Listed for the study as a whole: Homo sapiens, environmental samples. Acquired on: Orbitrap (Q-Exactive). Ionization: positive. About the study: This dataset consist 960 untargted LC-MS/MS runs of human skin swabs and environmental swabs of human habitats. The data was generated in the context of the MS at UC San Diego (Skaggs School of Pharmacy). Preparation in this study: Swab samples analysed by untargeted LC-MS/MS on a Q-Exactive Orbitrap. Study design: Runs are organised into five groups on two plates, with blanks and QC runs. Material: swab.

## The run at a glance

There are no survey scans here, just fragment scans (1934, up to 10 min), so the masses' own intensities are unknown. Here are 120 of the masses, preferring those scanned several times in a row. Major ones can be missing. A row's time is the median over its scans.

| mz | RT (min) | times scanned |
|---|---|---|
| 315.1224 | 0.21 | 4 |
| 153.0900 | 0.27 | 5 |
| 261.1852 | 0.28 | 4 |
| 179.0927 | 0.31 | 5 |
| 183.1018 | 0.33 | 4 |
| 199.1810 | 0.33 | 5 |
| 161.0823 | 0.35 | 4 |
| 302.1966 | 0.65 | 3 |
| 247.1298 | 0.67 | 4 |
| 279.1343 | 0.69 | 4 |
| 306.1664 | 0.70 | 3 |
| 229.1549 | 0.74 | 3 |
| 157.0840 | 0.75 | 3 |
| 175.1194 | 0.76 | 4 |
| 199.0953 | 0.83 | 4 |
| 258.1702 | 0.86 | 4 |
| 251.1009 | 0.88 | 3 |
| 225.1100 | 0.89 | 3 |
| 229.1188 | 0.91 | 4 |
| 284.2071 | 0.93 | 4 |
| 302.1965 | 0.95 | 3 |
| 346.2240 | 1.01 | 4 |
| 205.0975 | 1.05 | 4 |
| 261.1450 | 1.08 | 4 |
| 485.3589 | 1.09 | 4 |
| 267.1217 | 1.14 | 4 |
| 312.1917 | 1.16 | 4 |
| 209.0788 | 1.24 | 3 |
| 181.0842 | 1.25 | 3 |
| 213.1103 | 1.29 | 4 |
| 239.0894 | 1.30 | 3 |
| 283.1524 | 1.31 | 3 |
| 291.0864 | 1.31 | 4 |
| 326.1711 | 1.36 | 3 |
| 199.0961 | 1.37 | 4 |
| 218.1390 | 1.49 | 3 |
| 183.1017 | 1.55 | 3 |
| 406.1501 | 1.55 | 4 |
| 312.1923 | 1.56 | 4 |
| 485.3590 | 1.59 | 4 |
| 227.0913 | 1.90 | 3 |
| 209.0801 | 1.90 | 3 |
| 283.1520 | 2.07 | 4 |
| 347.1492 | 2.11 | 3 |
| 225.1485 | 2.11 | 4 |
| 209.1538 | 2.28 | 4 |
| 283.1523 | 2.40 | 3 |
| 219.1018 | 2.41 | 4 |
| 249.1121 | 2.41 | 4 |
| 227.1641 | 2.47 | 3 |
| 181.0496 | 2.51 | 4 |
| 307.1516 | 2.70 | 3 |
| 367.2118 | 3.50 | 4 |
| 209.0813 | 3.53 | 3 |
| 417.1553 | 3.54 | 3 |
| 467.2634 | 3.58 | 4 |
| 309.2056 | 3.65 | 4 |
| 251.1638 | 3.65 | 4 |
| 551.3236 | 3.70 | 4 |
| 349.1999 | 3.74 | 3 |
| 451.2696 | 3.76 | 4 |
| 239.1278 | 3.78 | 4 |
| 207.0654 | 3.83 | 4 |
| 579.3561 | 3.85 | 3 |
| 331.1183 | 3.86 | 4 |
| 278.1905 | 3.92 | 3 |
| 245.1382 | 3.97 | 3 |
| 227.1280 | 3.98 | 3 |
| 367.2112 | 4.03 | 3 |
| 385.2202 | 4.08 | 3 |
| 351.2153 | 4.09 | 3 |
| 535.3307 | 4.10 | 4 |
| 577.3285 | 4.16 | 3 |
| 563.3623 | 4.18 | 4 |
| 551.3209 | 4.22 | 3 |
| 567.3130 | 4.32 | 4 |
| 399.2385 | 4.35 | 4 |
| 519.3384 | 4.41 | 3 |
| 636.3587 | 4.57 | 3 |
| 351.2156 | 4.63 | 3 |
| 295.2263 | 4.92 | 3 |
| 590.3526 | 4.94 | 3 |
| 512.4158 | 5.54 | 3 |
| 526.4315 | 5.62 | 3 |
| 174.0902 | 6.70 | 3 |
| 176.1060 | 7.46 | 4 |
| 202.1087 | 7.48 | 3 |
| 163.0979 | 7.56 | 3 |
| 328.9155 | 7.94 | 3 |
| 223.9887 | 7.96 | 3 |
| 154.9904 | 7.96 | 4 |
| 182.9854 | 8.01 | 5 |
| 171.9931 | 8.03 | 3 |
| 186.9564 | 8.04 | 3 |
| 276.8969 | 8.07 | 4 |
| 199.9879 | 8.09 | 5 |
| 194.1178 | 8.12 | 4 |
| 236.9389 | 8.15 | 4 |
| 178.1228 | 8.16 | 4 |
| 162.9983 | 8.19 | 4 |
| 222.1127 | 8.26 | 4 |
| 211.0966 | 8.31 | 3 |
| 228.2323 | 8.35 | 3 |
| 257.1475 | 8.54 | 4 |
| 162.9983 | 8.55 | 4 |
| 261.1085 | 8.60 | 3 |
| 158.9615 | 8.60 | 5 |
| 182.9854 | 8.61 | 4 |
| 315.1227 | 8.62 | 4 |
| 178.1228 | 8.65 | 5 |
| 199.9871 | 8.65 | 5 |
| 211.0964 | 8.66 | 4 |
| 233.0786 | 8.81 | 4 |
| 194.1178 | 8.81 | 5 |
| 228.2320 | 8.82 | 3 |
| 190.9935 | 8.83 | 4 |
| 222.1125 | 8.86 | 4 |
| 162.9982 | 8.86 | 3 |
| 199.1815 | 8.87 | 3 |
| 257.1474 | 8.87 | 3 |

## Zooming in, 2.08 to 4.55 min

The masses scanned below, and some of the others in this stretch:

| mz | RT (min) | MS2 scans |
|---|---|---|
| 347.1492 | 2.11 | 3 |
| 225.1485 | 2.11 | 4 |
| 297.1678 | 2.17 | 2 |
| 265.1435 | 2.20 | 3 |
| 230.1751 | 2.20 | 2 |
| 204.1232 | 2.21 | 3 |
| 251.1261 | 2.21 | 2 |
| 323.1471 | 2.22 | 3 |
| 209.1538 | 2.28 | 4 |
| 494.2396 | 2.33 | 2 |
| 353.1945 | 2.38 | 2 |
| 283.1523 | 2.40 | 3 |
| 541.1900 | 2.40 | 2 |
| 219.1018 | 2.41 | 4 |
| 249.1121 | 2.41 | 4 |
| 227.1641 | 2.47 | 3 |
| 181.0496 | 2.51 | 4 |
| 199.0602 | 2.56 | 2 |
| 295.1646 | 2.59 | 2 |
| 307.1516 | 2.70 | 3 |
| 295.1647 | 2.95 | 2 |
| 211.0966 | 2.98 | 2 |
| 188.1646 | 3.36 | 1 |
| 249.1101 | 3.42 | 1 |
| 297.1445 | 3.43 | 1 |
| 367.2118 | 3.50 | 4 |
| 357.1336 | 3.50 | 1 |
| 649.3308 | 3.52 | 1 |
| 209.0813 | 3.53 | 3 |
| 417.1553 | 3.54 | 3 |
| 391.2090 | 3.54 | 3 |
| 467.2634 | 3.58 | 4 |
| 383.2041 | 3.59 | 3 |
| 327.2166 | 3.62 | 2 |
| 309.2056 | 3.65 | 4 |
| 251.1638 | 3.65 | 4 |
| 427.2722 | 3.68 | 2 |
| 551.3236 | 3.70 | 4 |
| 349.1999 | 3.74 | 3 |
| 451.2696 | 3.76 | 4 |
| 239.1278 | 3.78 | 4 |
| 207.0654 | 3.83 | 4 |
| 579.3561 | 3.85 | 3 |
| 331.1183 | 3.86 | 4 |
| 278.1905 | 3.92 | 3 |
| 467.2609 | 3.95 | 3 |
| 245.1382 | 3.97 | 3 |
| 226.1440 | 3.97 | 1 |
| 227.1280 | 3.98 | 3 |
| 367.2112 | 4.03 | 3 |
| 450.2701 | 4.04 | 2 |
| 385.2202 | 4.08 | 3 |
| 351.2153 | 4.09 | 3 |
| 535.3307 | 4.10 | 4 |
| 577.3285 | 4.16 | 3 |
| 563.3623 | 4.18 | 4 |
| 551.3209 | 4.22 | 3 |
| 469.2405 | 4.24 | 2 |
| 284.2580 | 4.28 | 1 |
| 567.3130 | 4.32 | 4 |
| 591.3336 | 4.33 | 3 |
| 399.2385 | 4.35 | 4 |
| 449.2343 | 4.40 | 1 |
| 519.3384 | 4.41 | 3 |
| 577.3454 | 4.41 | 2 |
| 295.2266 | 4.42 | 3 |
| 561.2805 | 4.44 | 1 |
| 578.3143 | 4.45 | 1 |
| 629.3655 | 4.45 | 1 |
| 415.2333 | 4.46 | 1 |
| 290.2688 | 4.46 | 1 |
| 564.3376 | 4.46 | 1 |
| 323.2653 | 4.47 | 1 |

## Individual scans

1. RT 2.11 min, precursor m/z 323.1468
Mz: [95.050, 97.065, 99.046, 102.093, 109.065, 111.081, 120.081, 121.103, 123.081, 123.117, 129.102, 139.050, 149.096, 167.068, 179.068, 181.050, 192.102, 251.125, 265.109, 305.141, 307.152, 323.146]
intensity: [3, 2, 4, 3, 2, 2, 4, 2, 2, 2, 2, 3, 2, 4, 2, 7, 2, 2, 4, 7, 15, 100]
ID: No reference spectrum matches. No formula scored well. By mass alone: 149.096 C10H13O+, 139.050 C6H7N2O2+, 123.117 C9H15+, 120.081 C8H10N+, 111.081 C7H11O+, 109.065 C7H9O+, 97.065 C6H9O+, 95.050 C6H7O+. Commonly read as 120.081 (phenylalanine immonium), though other structures fit.

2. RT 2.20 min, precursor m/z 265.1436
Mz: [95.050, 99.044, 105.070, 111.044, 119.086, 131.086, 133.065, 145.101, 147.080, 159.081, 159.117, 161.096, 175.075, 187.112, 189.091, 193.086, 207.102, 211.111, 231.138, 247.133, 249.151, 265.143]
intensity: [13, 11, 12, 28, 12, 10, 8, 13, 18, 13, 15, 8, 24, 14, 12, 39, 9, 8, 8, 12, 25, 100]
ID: C15H21O4+; most likely C15H20O4 as [M+H]+. No structure assigned. (p = 0.84).
Peak formulas, by exact mass:
  95.050 = C6H7O+ (loss of C9H14O3)
  99.044 = C5H7O2+ (loss of C10H14O2)
  105.070 = C8H9+ (loss of C7H12O4)
  111.044 = C6H7O2+ (loss of C9H14O2)
  119.086 = C9H11+ (loss of C6H10O4)
  131.086 = C10H11+ (loss of C5H10O4)
  133.065 = C9H9O+ (loss of C6H12O3)
  145.101 = C11H13+ (loss of C4H8O4)
  147.080 = C10H11O+ (loss of C5H10O3)
  159.081 = C11H11O+ (loss of C4H10O3)
  159.117 = C12H15+ (loss of C3H6O4)
  161.096 = C11H13O+ (loss of C4H8O3)
  175.075 = C11H11O2+ (loss of C4H10O2)
  187.112 = C13H15O+ (loss of C2H6O3)
  189.091 = C12H13O2+ (loss of C3H8O2)
  193.086 = C11H13O3+ (loss of C4H8O)
  207.102 = C12H15O3+ (loss of C3H6O)
  211.111 = C15H15O+ (loss of 3 H2O)
  247.133 = C15H19O3+ (loss of H2O)
  265.143 = precursor

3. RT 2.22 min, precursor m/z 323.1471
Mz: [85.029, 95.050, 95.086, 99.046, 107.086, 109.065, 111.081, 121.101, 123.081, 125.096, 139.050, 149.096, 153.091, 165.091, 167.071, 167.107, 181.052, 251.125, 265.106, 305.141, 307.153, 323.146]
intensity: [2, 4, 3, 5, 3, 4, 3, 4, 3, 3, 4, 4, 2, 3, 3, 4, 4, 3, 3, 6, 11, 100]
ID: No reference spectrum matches. No formula scored well. By mass alone: 139.050 C6H7N2O2+, 111.081 C7H11O+, 109.065 C7H9O+, 107.086 C8H11+, 95.086 C7H11+, 95.050 C6H7O+, 85.029 C4H5O2+.

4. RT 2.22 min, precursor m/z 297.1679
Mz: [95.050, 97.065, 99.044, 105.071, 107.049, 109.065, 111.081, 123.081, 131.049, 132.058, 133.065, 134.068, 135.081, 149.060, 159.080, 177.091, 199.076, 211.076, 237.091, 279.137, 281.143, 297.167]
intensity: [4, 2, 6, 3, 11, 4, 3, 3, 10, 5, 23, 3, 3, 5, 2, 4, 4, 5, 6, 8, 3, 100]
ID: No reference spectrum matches. No formula scored well. By mass alone: 111.081 C7H11O+, 99.044 C5H7O2+, 97.065 C6H9O+, 95.050 C6H7O+.

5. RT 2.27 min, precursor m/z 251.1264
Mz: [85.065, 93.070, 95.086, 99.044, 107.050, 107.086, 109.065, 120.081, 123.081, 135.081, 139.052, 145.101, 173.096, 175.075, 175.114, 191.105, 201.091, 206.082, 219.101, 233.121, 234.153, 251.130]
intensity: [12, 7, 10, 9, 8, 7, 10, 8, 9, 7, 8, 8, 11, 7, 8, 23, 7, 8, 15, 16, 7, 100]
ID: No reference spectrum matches. No formula scored well. Neutral losses: CH4O to 219.101, C2H4O2 to 191.105. By mass alone: 145.101 C11H13+, 120.081 C8H10N+, 109.065 C7H9O+, 107.086 C8H11+, 107.050 C7H7O+, 99.044 C5H7O2+, 95.086 C7H11+, 93.070 C7H9+, 85.065 C5H9O+. Commonly read as 120.081 (phenylalanine immonium), though other structures fit.

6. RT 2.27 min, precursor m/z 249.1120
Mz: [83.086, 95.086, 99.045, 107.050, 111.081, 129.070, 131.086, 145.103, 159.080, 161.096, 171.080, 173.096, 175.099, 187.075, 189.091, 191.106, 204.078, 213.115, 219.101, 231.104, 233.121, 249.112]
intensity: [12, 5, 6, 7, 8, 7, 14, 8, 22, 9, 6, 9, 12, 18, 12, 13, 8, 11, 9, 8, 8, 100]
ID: Composition C14H17O4+; not identified further. (p = 1.00).
Peak formulas, by exact mass:
  83.086 = C6H11+ (loss of C8H6O4)
  95.086 = C7H11+ (loss of C7H6O4)
  99.045 = C5H7O2+ (loss of C9H10O2)
  107.050 = C7H7O+ (loss of C7H10O3)
  111.081 = C7H11O+ (loss of C7H6O3)
  129.070 = C10H9+ (loss of C4H8O4)
  131.086 = C10H11+ (loss of C4H6O4)
  159.080 = C11H11O+ (loss of C3H6O3)
  161.096 = C11H13O+ (loss of C3H4O3)
  171.080 = C12H11O+ (loss of C2H6O3)
  173.096 = C12H13O+ (loss of C2H4O3)
  187.075 = C12H11O2+ (loss of C2H6O2)
  189.091 = C12H13O2+ (loss of C2H4O2)
  204.078 = C12H12O3+•
  219.101 = C13H15O3+ (loss of CH2O)
  249.112 = precursor

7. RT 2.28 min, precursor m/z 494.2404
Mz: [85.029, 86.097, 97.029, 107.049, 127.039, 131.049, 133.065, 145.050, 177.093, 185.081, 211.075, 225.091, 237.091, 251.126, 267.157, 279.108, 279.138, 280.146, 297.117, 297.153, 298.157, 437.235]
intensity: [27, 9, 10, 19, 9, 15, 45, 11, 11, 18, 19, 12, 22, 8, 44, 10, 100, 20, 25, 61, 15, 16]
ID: C25H36NO9+; most likely C25H32O9 as [M+NH4]+. No structure assigned. (p = 0.87).
Peak formulas, by exact mass:
  85.029 = C4H5O2+
  97.029 = C5H5O2+
  107.049 = C7H7O+
  127.039 = C6H7O3+
  131.049 = C9H7O+
  133.065 = C9H9O+
  145.050 = C6H9O4+
  185.081 = C9H13O4+
  211.075 = C14H11O2+
  225.091 = C15H13O2+
  237.091 = C16H13O2+
  279.108 = C11H19O8+
  280.146 = C19H20O2+•
  297.117 = C11H21O9+ (loss of C14H15N)
  297.153 = C12H25O8+ (loss of C13H11NO)

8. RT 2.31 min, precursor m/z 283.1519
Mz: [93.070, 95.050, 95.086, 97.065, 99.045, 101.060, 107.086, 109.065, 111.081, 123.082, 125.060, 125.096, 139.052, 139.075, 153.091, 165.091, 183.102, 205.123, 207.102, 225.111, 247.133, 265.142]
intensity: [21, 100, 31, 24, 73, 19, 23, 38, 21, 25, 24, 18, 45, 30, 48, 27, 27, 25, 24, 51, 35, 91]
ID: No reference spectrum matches. Tentative formulas, best first: C13H24NaO5+ 0.18. Neutral losses: H2O to 265.142. By mass alone: 111.081 C7H11O+, 107.086 C8H11+, 101.060 C5H9O2+, 99.045 C5H7O2+, 97.065 C6H9O+, 95.086 C7H11+, 93.070 C7H9+.

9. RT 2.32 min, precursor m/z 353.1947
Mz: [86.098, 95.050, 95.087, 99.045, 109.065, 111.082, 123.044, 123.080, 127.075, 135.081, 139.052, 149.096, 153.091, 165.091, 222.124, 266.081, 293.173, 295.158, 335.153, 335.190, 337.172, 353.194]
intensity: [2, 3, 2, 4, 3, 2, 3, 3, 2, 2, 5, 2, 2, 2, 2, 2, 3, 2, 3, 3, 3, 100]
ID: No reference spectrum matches. No formula scored well. Neutral losses: C2H4O2 to 293.173. By mass alone: 149.096 C10H13O+, 127.075 C7H11O2+, 109.065 C7H9O+, 99.045 C5H7O2+, 95.050 C6H7O+.

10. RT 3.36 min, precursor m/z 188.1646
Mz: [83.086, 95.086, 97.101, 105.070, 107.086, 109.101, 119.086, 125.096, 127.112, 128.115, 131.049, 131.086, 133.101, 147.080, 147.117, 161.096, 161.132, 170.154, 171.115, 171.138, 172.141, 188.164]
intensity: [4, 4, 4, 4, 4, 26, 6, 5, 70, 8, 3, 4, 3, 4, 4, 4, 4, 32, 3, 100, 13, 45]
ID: Composition C10H22NO2+; not identified further. (p = 0.99). Class: Organonitrogen compounds.
Peak formulas, by exact mass:
  95.086 = C7H11+
  109.101 = C8H13+
  127.112 = C8H15O+ (loss of C2H7NO)
  170.154 = C10H20NO+ (loss of H2O)
  171.138 = C10H19O2+ (loss of NH3)
  188.164 = precursor

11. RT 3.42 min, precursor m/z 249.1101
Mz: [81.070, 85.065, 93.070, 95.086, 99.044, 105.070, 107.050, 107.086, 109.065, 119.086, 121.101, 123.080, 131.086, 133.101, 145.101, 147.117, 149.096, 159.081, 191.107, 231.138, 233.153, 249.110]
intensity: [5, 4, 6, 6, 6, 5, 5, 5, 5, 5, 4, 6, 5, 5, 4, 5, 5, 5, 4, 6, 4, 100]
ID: C12H18NaO4+; most likely C12H18O4 as [M+Na]+. No structure assigned. (p = 0.93).
Peak formulas, by exact mass:
  81.070 = C6H9+ (loss of C6H9NaO4)
  85.065 = C5H9O+ (loss of C7H9NaO3)
  93.070 = C7H9+ (loss of C5H9NaO4)
  95.086 = C7H11+ (loss of C5H7NaO4)
  99.044 = C5H7O2+ (loss of C7H11NaO2)
  105.070 = C8H9+ (loss of C4H9NaO4)
  107.050 = C7H7O+ (loss of C5H11NaO3)
  107.086 = C8H11+ (loss of C4H7NaO4)
  109.065 = C7H9O+ (loss of C5H9NaO3)
  119.086 = C9H11+ (loss of C3H7NaO4)
  131.086 = C10H11+
  133.101 = C10H13+ (loss of C2H5NaO4)
  145.101 = C11H13+
  147.117 = C11H15+ (loss of CH3NaO4)
  149.096 = C10H13O+ (loss of C2H5NaO3)
  159.081 = C11H11O+
  191.107 = C12H15O2+
  249.110 = precursor

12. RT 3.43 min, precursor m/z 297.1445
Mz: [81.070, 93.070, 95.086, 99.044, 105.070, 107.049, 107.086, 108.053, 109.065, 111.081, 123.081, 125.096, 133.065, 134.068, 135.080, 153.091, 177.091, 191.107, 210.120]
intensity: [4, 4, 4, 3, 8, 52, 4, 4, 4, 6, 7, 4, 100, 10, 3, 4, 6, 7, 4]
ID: Formula C14H20N2O5 ([M+H]+), rings plus double bonds: 6. No structure assigned.
Peak formulas, by exact mass:
  95.086 = C7H11+
  105.070 = C8H9+ (loss of C6H12N2O5)
  107.049 = C7H7O+ (loss of C7H14N2O4)
  109.065 = C7H9O+ (loss of C7H12N2O4)
  111.081 = C7H11O+ (loss of C7H10N2O4)
  133.065 = C9H9O+ (loss of C5H12N2O4)
  153.091 = C9H13O2+ (loss of C5H8N2O3)
  177.091 = C11H13O2+ (loss of C3H8N2O3)
  191.107 = C12H15O2+ (loss of C2H6N2O3)

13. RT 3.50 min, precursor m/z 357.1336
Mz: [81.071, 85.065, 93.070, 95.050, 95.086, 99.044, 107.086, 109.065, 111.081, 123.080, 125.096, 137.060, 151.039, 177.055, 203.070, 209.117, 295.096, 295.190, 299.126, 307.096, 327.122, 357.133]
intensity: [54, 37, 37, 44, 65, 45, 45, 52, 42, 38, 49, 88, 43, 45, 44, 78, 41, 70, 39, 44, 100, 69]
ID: Level 4: C20H21O6+.
Peak formulas, by exact mass:
  81.071 = C6H9+
  85.065 = C5H9O+
  93.070 = C7H9+
  95.050 = C6H7O+
  95.086 = C7H11+
  99.044 = C5H7O2+
  107.086 = C8H11+
  109.065 = C7H9O+
  111.081 = C7H11O+
  137.060 = C8H9O2+
  151.039 = C8H7O3+
  177.055 = C10H9O3+ (loss of C10H12O3)
  203.070 = C12H11O3+ (loss of C8H10O3)
  209.117 = C12H17O3+ (loss of C8H4O3)
  295.096 = C18H15O4+ (loss of C2H6O2)
  307.096 = C19H15O4+
  327.122 = C19H19O5+ (loss of CH2O)
  357.133 = precursor

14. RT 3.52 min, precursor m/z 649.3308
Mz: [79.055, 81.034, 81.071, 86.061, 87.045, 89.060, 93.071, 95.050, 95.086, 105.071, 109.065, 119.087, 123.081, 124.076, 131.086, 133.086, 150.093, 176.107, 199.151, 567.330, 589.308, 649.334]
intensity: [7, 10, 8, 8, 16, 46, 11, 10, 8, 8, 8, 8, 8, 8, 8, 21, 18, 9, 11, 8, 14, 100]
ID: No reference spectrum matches. No formula scored well. By mass alone: 133.086 C6H13O3+, 131.086 C10H11+, 124.076 C7H10NO+, 109.065 C7H9O+, 95.086 C7H11+, 95.050 C6H7O+, 89.060 C4H9O2+, 87.045 C4H7O2+, 86.061 C4H8NO+, 81.034 C5H5O+, 79.055 C6H7+. Commonly read as 133.086 (polyethylene glycol unit), 89.060 (polyethylene glycol unit), though other structures fit.

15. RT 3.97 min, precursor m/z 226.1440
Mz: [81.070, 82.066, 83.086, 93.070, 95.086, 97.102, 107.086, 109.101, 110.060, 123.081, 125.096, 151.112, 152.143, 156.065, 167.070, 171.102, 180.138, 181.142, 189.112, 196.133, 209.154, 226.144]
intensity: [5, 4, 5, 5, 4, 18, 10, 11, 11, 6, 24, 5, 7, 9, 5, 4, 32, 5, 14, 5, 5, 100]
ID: C12H20NO3+; most likely C12H19NO3 as [M+H]+. No structure assigned. (p = 0.87).
Peak formulas, by exact mass:
  81.070 = C6H9+ (loss of C6H11NO3)
  82.066 = C5H8N+ (loss of C7H12O3)
  83.086 = C6H11+ (loss of C6H9NO3)
  93.070 = C7H9+ (loss of C5H11NO3)
  95.086 = C7H11+ (loss of C5H9NO3)
  97.102 = C7H13+ (loss of C5H7NO3)
  107.086 = C8H11+ (loss of C4H9NO3)
  109.101 = C8H13+ (loss of C4H7NO3)
  110.060 = C6H8NO+ (loss of C6H12O2)
  151.112 = C10H15O+ (loss of C2H5NO2)
  152.143 = C10H18N+ (loss of C2H2O3)
  156.065 = C7H10NO3+ (loss of C5H10)
  167.070 = C9H11O3+ (loss of C3H9N)
  171.102 = C9H15O3+ (loss of C3H5N)
  180.138 = C11H18NO+ (loss of CH2O2)
  196.133 = C11H18NO2+ (loss of CH2O)
  226.144 = precursor

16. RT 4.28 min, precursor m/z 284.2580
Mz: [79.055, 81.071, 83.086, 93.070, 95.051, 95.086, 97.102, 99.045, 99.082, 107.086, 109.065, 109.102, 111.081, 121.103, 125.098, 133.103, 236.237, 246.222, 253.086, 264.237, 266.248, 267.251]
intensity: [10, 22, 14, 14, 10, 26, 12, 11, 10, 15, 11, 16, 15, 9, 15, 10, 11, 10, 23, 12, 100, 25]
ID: Composition C17H34NO2+; not identified further. (p = 0.95).
Peak formulas, by exact mass:
  79.055 = C6H7+
  83.086 = C6H11+
  93.070 = C7H9+
  95.086 = C7H11+ (loss of C10H23NO2)
  97.102 = C7H13+ (loss of C10H21NO2)
  99.045 = C5H7O2+ (loss of C12H27N)
  107.086 = C8H11+
  109.065 = C7H9O+
  109.102 = C8H13+ (loss of C9H21NO2)
  111.081 = C7H11O+ (loss of C10H23NO)
  236.237 = C16H30N+ (loss of CH4O2)
  266.248 = C17H32NO+ (loss of H2O)

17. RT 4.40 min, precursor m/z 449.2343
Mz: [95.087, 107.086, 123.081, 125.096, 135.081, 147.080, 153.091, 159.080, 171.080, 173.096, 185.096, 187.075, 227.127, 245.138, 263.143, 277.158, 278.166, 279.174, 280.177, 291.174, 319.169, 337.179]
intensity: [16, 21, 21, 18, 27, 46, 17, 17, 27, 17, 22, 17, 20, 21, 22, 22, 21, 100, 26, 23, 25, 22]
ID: Likely Betamethasone 17-propionate, CCC(=O)OC1(C(=O)CO)C(C)CC2C3CCC4=CC(=O)C=CC4(C)C3(F)C(O)CC21C or a close isomer (C25H33FO6, [M+H]+). (p = 0.75). Class: Steroids and steroid derivatives.
Peak formulas, by exact mass:
  147.080 = C10H11O+
  153.091 = C9H13O2+
  159.080 = C11H11O+
  171.080 = C12H11O+
  173.096 = C12H13O+
  185.096 = C13H13O+
  187.075 = C12H11O2+
  227.127 = C12H19O4+
  245.138 = C12H21O5+
  278.166 = C20H22O+•
  279.174 = C20H23O+ (loss of C5H11FO5)
  319.169 = C22H23O2+
  337.179 = C22H25O3+
Structure candidates for C25H33FO6 [M+H]+, most likely first:
  0.35 Betamethasone 17-propionate, CCC(=O)OC1(C(=O)CO)C(C)CC2C3CCC4=CC(=O)C=CC4(C)C3(F)C(O)CC21C
  0.11 CCC(=O)OCC(=O)C1(O)C(C)CC2C3CCC4=CC(=O)C=CC4(C)C3(F)C(O)CC21C
  0.05 CCC(=O)OC1CC2(C)C(CC(C)C2(O)C(=O)CO)C2CCC3=CC(=O)C=CC3(C)C12F
  0.49 something else

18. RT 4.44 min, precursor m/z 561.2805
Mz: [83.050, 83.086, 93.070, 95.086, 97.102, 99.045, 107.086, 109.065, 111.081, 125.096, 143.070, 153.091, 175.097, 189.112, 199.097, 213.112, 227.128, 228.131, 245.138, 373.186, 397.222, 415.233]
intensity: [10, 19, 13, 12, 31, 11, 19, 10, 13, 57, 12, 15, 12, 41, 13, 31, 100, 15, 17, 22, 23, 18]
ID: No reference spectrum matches. Tentative formulas, best first: C29H41N2O9+ 0.26; C27H46O10P+ 0.10. By mass alone: 143.070 C7H11O3+, 111.081 C7H11O+, 109.065 C7H9O+, 107.086 C8H11+, 99.045 C5H7O2+, 97.102 C7H13+, 95.086 C7H11+, 93.070 C7H9+, 83.086 C6H11+, 83.050 C5H7O+.

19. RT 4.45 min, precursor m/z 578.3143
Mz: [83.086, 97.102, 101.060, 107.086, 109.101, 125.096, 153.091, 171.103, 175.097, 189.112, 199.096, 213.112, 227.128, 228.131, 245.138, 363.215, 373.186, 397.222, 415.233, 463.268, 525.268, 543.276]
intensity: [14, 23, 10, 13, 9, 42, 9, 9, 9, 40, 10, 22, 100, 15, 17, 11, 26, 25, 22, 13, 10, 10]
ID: Tentative composition C27H48NO12+.
Peak formulas, by exact mass:
  83.086 = C6H11+
  97.102 = C7H13+
  101.060 = C5H9O2+
  107.086 = C8H11+
  109.101 = C8H13+
  153.091 = C9H13O2+
  175.097 = C8H15O4+
  189.112 = C9H17O4+
  199.096 = C10H15O4+
  213.112 = C11H17O4+
  227.128 = C12H19O4+
  245.138 = C12H21O5+
  373.186 = C18H29O8+
  397.222 = C21H33O7+ (loss of C6H15NO5)
  415.233 = C21H35O8+ (loss of C6H13NO4)
  463.268 = C26H39O7+
  525.268 = C27H41O10+ (loss of 2 H2O + NH3)

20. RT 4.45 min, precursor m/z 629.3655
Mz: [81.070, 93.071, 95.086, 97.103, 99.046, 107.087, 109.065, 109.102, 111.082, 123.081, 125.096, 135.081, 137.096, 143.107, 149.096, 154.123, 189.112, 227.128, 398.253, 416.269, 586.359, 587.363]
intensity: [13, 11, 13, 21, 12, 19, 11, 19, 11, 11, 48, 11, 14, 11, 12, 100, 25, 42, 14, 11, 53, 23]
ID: C31H53N2O11+; most likely C31H52N2O11 as [M+H]+. No structure assigned. (p = 0.77).
Peak formulas, by exact mass:
  81.070 = C6H9+
  95.086 = C7H11+
  109.065 = C7H9O+
  109.102 = C8H13+
  137.096 = C9H13O+
  143.107 = C8H15O2+
  149.096 = C10H13O+
  154.123 = C9H16NO+
  189.112 = C9H17O4+
  227.128 = C12H19O4+
  398.253 = C21H36NO6+
  416.269 = C24H36N2O4+•
  586.359 = C30H52NO10+ (loss of HNCO)

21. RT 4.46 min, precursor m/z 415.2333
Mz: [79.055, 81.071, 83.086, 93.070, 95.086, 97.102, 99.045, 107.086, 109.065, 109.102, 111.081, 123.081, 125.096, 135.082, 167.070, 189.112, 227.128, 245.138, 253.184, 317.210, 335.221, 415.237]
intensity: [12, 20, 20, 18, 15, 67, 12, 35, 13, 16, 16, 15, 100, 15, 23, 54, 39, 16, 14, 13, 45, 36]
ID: Composition C21H35O8+; not identified further. This scan alone may not settle the call. (p = 0.91).
Peak formulas, by exact mass:
  79.055 = C6H7+
  81.071 = C6H9+
  83.086 = C6H11+
  93.070 = C7H9+
  95.086 = C7H11+
  97.102 = C7H13+
  99.045 = C5H7O2+
  107.086 = C8H11+
  109.065 = C7H9O+
  109.102 = C8H13+
  111.081 = C7H11O+
  167.070 = C9H11O3+
  189.112 = C9H17O4+
  227.128 = C12H19O4+ (loss of C9H16O4)
  245.138 = C12H21O5+ (loss of C9H14O3)
  317.210 = C20H29O3+
  335.221 = C20H31O4+ (loss of CH4O4)
  415.237 = precursor

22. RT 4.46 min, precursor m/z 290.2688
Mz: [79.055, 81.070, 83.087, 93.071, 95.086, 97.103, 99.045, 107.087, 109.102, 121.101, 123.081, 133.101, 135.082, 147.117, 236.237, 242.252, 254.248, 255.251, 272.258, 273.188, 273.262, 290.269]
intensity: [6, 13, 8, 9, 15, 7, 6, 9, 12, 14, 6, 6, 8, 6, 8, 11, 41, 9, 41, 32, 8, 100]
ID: Tentative composition C16H36NO3+. (p = 0.59).
Peak formulas, by exact mass:
  79.055 = C6H7+
  81.070 = C6H9+
  95.086 = C7H11+
  99.045 = C5H7O2+
  109.102 = C8H13+
  133.101 = C10H13+
  147.117 = C11H15+
  236.237 = C16H30N+ (loss of 3 H2O)
  254.248 = C16H32NO+ (loss of 2 H2O)
  272.258 = C16H34NO2+ (loss of H2O)
  290.269 = precursor

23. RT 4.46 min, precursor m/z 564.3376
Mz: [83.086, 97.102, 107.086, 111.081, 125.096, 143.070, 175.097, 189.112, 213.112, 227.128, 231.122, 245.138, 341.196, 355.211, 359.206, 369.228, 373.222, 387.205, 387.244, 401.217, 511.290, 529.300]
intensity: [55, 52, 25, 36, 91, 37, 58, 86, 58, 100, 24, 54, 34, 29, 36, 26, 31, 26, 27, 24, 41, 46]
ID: Tentative composition C27H50NO11+.
Peak formulas, by exact mass:
  83.086 = C6H11+
  97.102 = C7H13+
  107.086 = C8H11+
  111.081 = C7H11O+
  143.070 = C7H11O3+
  175.097 = C8H15O4+
  189.112 = C9H17O4+
  213.112 = C11H17O4+
  227.128 = C12H19O4+
  231.122 = C11H19O5+
  245.138 = C12H21O5+
  341.196 = C18H29O6+
  355.211 = C19H31O6+
  359.206 = C18H31O7+
  369.228 = C20H33O6+ (loss of C7H17NO5)
  373.222 = C19H33O7+ (loss of C8H17NO4)
  401.217 = C20H33O8+ (loss of C7H17NO3)
  511.290 = C27H43O9+ (loss of 2 H2O + NH3)
  529.300 = C27H45O10+ (loss of H2O + NH3)

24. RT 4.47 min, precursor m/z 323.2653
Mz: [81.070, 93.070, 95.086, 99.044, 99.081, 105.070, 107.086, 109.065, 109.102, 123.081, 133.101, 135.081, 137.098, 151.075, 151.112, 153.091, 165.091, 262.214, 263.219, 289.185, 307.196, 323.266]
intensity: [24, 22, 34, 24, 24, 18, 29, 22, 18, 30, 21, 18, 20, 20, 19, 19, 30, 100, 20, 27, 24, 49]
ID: Tentative composition C17H36N2NaO2+. This ion alone may not settle the call. (p = 0.61).
Peak formulas, by exact mass:
  81.070 = C6H9+
  93.070 = C7H9+
  95.086 = C7H11+
  99.044 = C5H7O2+
  99.081 = C6H11O+
  105.070 = C8H9+
  107.086 = C8H11+
  109.065 = C7H9O+
  109.102 = C8H13+
  133.101 = C10H13+
  151.112 = C10H15O+
  153.091 = C9H13O2+
  262.214 = C15H29NNaO+ (loss of C2H7NO)
  323.266 = precursor

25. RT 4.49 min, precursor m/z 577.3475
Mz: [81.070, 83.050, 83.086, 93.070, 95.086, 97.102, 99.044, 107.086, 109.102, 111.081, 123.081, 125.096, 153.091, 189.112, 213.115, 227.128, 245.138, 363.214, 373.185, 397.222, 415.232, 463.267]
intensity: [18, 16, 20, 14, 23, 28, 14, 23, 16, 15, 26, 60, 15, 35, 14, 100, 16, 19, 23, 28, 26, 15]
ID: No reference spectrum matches. Tentative formulas, best first: C31H49N2O8+ 0.20. By mass alone: 111.081 C7H11O+, 109.102 C8H13+, 107.086 C8H11+, 99.044 C5H7O2+, 97.102 C7H13+, 95.086 C7H11+, 93.070 C7H9+, 83.086 C6H11+, 83.050 C5H7O+, 81.070 C6H9+.

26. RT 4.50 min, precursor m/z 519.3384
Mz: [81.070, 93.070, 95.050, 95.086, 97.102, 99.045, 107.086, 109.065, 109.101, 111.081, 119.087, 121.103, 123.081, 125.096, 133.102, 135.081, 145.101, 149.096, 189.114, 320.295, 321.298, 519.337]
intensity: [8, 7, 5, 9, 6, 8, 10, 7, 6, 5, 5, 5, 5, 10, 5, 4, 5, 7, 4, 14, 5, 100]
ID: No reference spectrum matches. No formula scored well. By mass alone: 149.096 C10H13O+, 145.101 C11H13+, 133.102 C10H13+, 111.081 C7H11O+, 109.101 C8H13+, 109.065 C7H9O+, 107.086 C8H11+, 99.045 C5H7O2+, 97.102 C7H13+, 95.086 C7H11+, 95.050 C6H7O+, 93.070 C7H9+, 81.070 C6H9+.

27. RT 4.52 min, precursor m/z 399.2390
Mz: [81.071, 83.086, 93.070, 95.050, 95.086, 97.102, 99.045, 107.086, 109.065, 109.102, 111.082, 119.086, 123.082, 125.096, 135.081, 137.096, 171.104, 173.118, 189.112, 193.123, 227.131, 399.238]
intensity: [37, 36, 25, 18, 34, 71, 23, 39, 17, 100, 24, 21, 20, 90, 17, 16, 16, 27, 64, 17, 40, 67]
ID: C21H35O7+; most likely C21H34O7 as [M+H]+. No structure assigned. (p = 0.71).
Peak formulas, by exact mass:
  81.071 = C6H9+
  83.086 = C6H11+
  93.070 = C7H9+
  95.050 = C6H7O+
  95.086 = C7H11+
  97.102 = C7H13+
  99.045 = C5H7O2+
  107.086 = C8H11+
  109.065 = C7H9O+
  109.102 = C8H13+
  119.086 = C9H11+
  137.096 = C9H13O+
  173.118 = C9H17O3+
  189.112 = C9H17O4+
  193.123 = C12H17O2+
  399.238 = precursor

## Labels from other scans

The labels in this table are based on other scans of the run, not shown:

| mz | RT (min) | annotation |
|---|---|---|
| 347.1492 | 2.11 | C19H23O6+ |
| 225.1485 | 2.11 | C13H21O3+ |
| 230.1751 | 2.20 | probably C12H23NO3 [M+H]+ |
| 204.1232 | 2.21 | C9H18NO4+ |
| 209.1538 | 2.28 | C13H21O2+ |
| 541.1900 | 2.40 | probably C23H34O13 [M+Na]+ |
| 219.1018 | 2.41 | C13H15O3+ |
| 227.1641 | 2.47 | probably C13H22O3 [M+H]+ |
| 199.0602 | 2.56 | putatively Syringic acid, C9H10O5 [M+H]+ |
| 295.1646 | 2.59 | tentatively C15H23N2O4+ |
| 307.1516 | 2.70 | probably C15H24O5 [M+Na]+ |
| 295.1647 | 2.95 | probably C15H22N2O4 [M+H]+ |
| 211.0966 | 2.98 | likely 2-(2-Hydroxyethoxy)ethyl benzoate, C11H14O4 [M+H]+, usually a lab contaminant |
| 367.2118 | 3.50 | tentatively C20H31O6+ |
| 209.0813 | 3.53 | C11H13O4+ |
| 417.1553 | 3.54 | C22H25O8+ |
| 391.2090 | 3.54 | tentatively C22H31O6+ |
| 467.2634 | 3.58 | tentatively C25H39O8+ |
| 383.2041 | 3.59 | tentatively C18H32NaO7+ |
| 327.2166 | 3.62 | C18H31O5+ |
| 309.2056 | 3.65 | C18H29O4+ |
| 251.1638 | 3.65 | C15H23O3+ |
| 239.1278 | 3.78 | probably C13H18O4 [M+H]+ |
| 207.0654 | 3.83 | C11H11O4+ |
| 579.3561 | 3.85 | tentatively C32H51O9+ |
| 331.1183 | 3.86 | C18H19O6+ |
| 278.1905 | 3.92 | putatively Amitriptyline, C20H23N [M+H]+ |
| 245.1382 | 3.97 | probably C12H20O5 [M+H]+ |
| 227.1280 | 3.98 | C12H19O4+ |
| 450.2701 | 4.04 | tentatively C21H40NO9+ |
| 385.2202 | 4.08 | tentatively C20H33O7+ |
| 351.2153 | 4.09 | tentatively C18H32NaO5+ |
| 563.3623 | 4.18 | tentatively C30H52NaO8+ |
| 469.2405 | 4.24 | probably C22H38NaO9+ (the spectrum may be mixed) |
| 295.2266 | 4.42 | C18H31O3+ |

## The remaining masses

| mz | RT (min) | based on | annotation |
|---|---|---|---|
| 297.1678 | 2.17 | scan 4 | unlabelled |
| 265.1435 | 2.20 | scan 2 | probably C15H20O4 [M+H]+ |
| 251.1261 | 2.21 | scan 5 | unlabelled |
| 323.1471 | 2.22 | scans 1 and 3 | unlabelled |
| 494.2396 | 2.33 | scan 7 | probably C25H32O9 [M+NH4]+ |
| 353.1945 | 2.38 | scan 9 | unlabelled |
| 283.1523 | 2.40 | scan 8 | unlabelled |
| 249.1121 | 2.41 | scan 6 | C14H17O4+ |
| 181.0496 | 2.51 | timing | probably [M+H-H2O]+ of the molecule that gives 199.0602 (putatively Syringic acid) |
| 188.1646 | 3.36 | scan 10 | C10H22NO2+ |
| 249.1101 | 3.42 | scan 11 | probably C12H18O4 [M+Na]+ |
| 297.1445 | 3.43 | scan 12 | probably C14H20N2O5 [M+H]+ |
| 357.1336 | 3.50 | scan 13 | C20H21O6+ |
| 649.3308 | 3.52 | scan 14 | unlabelled |
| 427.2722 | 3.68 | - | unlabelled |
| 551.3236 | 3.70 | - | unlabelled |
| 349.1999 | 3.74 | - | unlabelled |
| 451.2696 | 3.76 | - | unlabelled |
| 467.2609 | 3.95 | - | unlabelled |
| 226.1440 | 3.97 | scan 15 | probably C12H19NO3 [M+H]+ |
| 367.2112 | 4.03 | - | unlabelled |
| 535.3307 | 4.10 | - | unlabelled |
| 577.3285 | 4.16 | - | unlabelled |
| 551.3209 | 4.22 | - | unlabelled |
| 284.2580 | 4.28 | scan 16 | C17H34NO2+ |
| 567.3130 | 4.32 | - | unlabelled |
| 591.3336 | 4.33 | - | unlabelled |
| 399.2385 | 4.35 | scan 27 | probably C21H34O7 [M+H]+ |
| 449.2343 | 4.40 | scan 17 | likely Betamethasone 17-propionate or an isomer, C25H33FO6 [M+H]+ |
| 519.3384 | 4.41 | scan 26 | unlabelled |
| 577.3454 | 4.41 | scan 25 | unlabelled |
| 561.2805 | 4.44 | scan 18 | unlabelled |
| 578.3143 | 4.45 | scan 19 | tentatively C27H48NO12+ |
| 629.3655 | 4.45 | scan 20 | probably C31H52N2O11 [M+H]+ |
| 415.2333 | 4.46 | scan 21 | probably C21H35O8+ |
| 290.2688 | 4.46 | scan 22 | tentatively C16H36NO3+ |
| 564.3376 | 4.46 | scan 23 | tentatively C27H50NO11+ |
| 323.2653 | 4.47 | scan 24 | tentatively C17H36N2NaO2+ |

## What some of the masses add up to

- At 2.56 min, 2 masses probably come from one molecule, putatively Syringic acid (C9H10O5): 199.0602 [M+H]+ and 181.0496 [M+H-H2O]+.